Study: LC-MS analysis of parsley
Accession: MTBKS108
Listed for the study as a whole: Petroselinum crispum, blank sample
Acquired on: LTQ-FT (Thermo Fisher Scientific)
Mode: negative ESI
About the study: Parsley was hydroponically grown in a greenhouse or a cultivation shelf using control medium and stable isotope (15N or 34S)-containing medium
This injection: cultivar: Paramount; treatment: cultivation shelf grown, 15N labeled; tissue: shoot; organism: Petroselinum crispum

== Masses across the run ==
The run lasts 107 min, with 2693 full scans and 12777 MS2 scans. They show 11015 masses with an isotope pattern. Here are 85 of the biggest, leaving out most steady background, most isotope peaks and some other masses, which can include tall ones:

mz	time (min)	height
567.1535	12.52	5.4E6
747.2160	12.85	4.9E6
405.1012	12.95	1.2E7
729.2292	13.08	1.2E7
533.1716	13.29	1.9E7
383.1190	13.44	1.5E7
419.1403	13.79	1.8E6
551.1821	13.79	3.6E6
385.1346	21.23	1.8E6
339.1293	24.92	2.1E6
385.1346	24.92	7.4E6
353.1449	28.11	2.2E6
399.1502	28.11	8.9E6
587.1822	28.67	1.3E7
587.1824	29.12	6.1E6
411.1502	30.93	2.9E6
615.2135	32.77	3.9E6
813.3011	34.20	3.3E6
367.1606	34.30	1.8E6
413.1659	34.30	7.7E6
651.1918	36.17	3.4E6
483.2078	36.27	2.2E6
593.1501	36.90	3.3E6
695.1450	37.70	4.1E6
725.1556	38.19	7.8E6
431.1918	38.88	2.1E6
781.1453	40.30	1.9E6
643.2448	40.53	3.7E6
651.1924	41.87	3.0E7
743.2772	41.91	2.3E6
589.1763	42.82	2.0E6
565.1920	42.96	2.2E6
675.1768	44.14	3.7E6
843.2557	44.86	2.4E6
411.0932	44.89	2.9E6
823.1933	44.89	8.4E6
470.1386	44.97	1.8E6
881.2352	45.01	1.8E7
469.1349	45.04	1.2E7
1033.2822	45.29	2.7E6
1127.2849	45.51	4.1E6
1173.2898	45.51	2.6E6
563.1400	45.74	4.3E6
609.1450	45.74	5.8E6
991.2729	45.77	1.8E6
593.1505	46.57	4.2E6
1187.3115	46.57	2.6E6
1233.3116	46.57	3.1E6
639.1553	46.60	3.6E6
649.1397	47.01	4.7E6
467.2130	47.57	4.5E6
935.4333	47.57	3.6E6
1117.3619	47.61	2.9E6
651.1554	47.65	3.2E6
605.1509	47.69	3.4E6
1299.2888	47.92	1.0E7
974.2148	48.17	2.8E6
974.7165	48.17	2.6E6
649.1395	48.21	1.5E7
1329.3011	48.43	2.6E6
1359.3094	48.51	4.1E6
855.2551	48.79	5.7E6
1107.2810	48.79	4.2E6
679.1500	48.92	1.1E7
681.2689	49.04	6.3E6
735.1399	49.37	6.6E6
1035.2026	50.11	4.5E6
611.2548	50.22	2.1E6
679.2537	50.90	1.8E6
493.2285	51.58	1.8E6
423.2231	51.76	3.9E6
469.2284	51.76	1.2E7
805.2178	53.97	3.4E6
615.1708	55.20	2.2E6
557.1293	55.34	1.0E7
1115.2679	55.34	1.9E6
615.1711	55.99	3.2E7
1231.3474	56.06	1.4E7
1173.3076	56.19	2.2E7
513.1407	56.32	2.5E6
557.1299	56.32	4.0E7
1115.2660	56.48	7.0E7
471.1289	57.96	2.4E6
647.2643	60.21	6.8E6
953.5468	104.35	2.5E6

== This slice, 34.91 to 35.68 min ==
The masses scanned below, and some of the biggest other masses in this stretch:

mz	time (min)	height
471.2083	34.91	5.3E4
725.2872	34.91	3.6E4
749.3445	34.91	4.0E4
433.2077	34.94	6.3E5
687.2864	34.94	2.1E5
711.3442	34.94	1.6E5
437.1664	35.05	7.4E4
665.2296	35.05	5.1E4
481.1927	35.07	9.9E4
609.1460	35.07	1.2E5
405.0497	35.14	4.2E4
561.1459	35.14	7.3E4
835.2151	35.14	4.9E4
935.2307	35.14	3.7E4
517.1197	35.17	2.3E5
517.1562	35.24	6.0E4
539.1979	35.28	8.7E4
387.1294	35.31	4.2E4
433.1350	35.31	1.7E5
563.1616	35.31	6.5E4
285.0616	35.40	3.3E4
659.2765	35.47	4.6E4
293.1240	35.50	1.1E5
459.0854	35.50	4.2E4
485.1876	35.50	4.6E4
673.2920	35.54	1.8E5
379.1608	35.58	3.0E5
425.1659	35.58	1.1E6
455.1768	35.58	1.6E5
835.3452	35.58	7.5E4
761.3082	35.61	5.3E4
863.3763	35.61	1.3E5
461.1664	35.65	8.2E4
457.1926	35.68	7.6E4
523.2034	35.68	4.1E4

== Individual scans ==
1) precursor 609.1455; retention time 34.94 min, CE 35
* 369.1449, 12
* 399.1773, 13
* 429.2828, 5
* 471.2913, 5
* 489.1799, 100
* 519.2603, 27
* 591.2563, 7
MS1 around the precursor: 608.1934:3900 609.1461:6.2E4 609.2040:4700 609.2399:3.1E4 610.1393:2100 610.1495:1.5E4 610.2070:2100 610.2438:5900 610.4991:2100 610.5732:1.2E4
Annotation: The ion is C27H29O16-. A better scan would help confirm this.

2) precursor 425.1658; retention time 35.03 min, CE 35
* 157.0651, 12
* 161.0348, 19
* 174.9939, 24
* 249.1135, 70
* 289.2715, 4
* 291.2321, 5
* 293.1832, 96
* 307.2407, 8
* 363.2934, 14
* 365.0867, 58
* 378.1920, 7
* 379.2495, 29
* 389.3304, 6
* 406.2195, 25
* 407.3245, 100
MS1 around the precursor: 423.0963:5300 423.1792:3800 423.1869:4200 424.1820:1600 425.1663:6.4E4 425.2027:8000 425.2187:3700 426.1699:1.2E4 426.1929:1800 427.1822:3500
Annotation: Best ion formula, uncertain: C17H29O12-. A better scan would help confirm this. Some main peaks are unassigned, so the spectrum may be mixed.

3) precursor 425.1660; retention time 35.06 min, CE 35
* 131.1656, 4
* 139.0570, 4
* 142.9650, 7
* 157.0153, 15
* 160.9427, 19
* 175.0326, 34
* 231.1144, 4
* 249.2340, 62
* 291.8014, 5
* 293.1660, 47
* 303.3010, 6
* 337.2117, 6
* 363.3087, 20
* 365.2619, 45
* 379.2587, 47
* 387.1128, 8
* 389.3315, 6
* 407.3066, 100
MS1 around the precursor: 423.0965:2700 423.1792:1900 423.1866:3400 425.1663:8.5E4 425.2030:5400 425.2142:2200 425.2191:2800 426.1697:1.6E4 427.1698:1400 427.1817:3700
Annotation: Best ion formula, uncertain: C17H29O12-. A better scan would help confirm this. Some main peaks are unassigned, so the spectrum may be mixed.

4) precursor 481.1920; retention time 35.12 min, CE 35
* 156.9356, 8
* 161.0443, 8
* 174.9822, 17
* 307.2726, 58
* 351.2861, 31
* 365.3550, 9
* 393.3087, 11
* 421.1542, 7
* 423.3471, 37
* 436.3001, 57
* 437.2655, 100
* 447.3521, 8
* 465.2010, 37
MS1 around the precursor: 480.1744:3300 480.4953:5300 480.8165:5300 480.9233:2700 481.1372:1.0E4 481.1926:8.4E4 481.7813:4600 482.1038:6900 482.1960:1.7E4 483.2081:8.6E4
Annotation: Best ion formula, uncertain: C20H33O13-. Some main peaks are unassigned, so the spectrum may be mixed.

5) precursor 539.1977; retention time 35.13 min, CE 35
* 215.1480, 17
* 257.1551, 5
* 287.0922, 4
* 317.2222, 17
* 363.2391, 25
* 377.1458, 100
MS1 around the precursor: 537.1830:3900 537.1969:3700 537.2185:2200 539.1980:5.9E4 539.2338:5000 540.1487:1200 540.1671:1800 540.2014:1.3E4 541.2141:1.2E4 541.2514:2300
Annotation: Best ion formula, uncertain: C22H35O15-.
Fragment ions:
257.1551 C17H21O2-
287.0922 C16H15O5-
377.1458 C16H25O10-

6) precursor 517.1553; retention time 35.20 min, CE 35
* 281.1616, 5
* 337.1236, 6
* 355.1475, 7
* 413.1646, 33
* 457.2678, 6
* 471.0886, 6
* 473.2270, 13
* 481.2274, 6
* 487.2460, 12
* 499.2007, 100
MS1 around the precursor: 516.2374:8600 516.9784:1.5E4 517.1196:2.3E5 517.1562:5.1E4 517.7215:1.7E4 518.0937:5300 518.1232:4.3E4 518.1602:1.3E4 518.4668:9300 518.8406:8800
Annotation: Best ion formula, uncertain: C22H29O14-. Another ion of the same compound would help confirm this. Some main peaks are unassigned, so the spectrum may be mixed. The spectrum may be mixed.

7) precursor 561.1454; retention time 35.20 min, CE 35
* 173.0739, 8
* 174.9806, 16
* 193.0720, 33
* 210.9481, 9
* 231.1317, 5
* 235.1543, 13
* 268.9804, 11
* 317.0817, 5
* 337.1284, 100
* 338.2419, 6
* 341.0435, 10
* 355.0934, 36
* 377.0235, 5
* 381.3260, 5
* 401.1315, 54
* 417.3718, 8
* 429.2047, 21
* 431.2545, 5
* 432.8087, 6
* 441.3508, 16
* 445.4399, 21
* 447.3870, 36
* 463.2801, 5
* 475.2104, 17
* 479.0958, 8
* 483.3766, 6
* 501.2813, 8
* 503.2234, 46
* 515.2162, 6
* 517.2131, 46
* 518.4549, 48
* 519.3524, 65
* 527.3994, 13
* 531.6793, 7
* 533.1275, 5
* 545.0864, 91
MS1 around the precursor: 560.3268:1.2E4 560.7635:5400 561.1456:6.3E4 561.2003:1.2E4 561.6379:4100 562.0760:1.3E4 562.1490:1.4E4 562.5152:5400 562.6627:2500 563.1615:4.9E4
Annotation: Best ion formula, uncertain: C23H29O16-. Some main peaks are unassigned, so the spectrum may be mixed.

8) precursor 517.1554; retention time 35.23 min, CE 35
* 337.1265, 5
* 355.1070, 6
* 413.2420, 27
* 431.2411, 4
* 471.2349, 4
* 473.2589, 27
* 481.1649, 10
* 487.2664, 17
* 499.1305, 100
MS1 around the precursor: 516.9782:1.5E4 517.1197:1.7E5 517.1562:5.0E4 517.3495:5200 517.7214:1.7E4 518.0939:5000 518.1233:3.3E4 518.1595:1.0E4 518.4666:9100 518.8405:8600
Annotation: Best ion formula, uncertain: C22H29O14-. Some main peaks are unassigned, so the spectrum may be mixed. The spectrum may be mixed.

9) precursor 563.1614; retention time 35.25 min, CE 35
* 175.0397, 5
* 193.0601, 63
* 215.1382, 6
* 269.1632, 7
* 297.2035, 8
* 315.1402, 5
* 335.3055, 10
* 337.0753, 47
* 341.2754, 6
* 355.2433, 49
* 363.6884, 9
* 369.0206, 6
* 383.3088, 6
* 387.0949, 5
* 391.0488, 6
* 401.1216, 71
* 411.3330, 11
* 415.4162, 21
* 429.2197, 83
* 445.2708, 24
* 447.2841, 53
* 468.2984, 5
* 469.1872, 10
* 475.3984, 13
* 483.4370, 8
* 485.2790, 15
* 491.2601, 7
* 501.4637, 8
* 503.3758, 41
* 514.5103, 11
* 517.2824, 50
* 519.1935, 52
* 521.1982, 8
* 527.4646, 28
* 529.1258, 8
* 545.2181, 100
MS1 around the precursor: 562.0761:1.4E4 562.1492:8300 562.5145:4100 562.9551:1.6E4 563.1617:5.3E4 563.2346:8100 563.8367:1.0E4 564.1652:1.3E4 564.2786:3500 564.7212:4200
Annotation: Best ion formula, uncertain: C23H31O16-. Some main peaks are unassigned, so the spectrum may be mixed.

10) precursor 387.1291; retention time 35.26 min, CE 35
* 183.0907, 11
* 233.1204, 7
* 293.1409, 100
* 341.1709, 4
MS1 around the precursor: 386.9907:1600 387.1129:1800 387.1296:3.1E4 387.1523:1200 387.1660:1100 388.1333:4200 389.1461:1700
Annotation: Best ion formula, uncertain: C17H23O10-. Another ion of the same compound would help confirm this.

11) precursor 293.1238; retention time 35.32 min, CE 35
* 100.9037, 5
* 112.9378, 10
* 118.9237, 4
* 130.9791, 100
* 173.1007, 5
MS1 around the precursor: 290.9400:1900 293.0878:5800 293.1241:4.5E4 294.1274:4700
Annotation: The ion is C12H21O8-. A better scan would help confirm this. Some main peaks are unassigned, so the spectrum may be mixed.

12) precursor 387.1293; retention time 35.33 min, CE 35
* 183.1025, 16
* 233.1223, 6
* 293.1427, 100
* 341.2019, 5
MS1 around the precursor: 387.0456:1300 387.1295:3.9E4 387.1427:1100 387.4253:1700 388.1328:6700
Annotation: Best ion formula, uncertain: C17H23O10-. Another ion of the same compound would help confirm this. Some main peaks are unassigned, so the spectrum may be mixed.

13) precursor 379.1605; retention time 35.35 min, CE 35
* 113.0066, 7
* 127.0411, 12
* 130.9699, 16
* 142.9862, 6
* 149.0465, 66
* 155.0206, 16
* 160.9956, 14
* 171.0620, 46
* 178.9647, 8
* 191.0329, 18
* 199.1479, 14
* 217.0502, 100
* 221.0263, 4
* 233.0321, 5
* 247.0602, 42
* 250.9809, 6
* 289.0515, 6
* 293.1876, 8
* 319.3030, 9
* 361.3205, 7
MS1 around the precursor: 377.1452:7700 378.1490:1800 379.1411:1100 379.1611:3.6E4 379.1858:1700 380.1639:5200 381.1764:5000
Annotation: Best ion formula, uncertain: C16H27O10-. Some main peaks are unassigned, so the spectrum may be mixed.

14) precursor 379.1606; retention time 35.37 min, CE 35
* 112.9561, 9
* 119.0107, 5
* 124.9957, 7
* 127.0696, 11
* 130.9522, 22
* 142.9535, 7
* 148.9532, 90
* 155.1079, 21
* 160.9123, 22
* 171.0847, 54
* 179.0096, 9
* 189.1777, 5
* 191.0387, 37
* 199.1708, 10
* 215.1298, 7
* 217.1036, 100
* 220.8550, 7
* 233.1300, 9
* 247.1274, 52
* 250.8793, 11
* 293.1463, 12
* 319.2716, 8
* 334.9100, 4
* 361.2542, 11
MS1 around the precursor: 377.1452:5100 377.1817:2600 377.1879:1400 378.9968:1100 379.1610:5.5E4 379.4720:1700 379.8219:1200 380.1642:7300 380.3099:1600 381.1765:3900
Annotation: Best ion formula, uncertain: C16H27O10-. Some main peaks are unassigned, so the spectrum may be mixed.

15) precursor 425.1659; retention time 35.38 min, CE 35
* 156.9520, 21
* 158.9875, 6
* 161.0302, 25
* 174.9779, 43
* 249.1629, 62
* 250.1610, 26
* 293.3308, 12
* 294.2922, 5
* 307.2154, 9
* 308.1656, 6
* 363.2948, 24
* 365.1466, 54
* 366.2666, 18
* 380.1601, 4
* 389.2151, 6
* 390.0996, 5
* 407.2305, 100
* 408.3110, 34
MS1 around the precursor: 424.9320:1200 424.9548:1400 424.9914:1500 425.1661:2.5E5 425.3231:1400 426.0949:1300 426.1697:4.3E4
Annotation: Best ion formula, uncertain: C17H29O12-. Some main peaks are unassigned, so the spectrum may be mixed.

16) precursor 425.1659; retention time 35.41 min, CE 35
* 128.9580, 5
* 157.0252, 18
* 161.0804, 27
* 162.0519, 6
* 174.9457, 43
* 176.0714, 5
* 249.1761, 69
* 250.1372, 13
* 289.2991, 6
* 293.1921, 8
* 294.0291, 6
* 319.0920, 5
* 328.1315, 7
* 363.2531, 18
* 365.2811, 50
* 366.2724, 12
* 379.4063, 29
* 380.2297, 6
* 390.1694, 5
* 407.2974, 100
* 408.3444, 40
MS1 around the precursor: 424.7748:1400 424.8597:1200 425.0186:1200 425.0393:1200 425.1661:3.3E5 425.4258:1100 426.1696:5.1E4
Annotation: Best ion formula, uncertain: C17H29O12-. A better scan would help confirm this. Some main peaks are unassigned, so the spectrum may be mixed.

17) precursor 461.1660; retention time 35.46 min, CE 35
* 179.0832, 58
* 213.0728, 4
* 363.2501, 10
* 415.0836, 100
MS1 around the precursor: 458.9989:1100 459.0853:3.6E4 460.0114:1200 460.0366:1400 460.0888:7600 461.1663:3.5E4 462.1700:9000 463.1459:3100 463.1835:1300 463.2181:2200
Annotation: Best ion formula, uncertain: C20H29O12-. A better scan would help confirm this. Some main peaks are unassigned, so the spectrum may be mixed.

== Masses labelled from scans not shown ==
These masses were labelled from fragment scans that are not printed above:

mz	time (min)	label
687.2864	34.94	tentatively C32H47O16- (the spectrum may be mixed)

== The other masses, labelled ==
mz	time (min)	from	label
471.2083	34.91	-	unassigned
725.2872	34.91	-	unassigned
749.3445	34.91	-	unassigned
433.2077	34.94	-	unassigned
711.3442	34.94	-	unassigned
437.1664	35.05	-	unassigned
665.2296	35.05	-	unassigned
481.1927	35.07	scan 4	tentatively C20H33O13- (the spectrum may be mixed)
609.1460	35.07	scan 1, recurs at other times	probably C27H29O16- (perhaps background, or a peak's tail)
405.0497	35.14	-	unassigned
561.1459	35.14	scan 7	tentatively C23H29O16- (the spectrum may be mixed)
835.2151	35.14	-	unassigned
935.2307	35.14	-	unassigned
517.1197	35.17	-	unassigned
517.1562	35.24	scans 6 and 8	tentatively C22H29O14- (the spectrum may be mixed)
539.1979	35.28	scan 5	tentatively C22H35O15-
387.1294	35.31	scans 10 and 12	tentatively C17H23O10-
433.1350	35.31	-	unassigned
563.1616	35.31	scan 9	tentatively C23H31O16- (the spectrum may be mixed)
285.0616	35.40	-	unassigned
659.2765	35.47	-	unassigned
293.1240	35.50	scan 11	probably C12H21O8- (the spectrum may be mixed)
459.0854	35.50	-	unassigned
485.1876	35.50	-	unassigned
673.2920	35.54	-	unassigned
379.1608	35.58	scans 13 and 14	tentatively C16H27O10- (the spectrum may be mixed)
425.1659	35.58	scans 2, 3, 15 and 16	tentatively C17H29O12- (the spectrum may be mixed)
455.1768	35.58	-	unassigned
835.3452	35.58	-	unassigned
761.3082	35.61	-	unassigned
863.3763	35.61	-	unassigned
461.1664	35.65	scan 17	tentatively C20H29O12- (the spectrum may be mixed)
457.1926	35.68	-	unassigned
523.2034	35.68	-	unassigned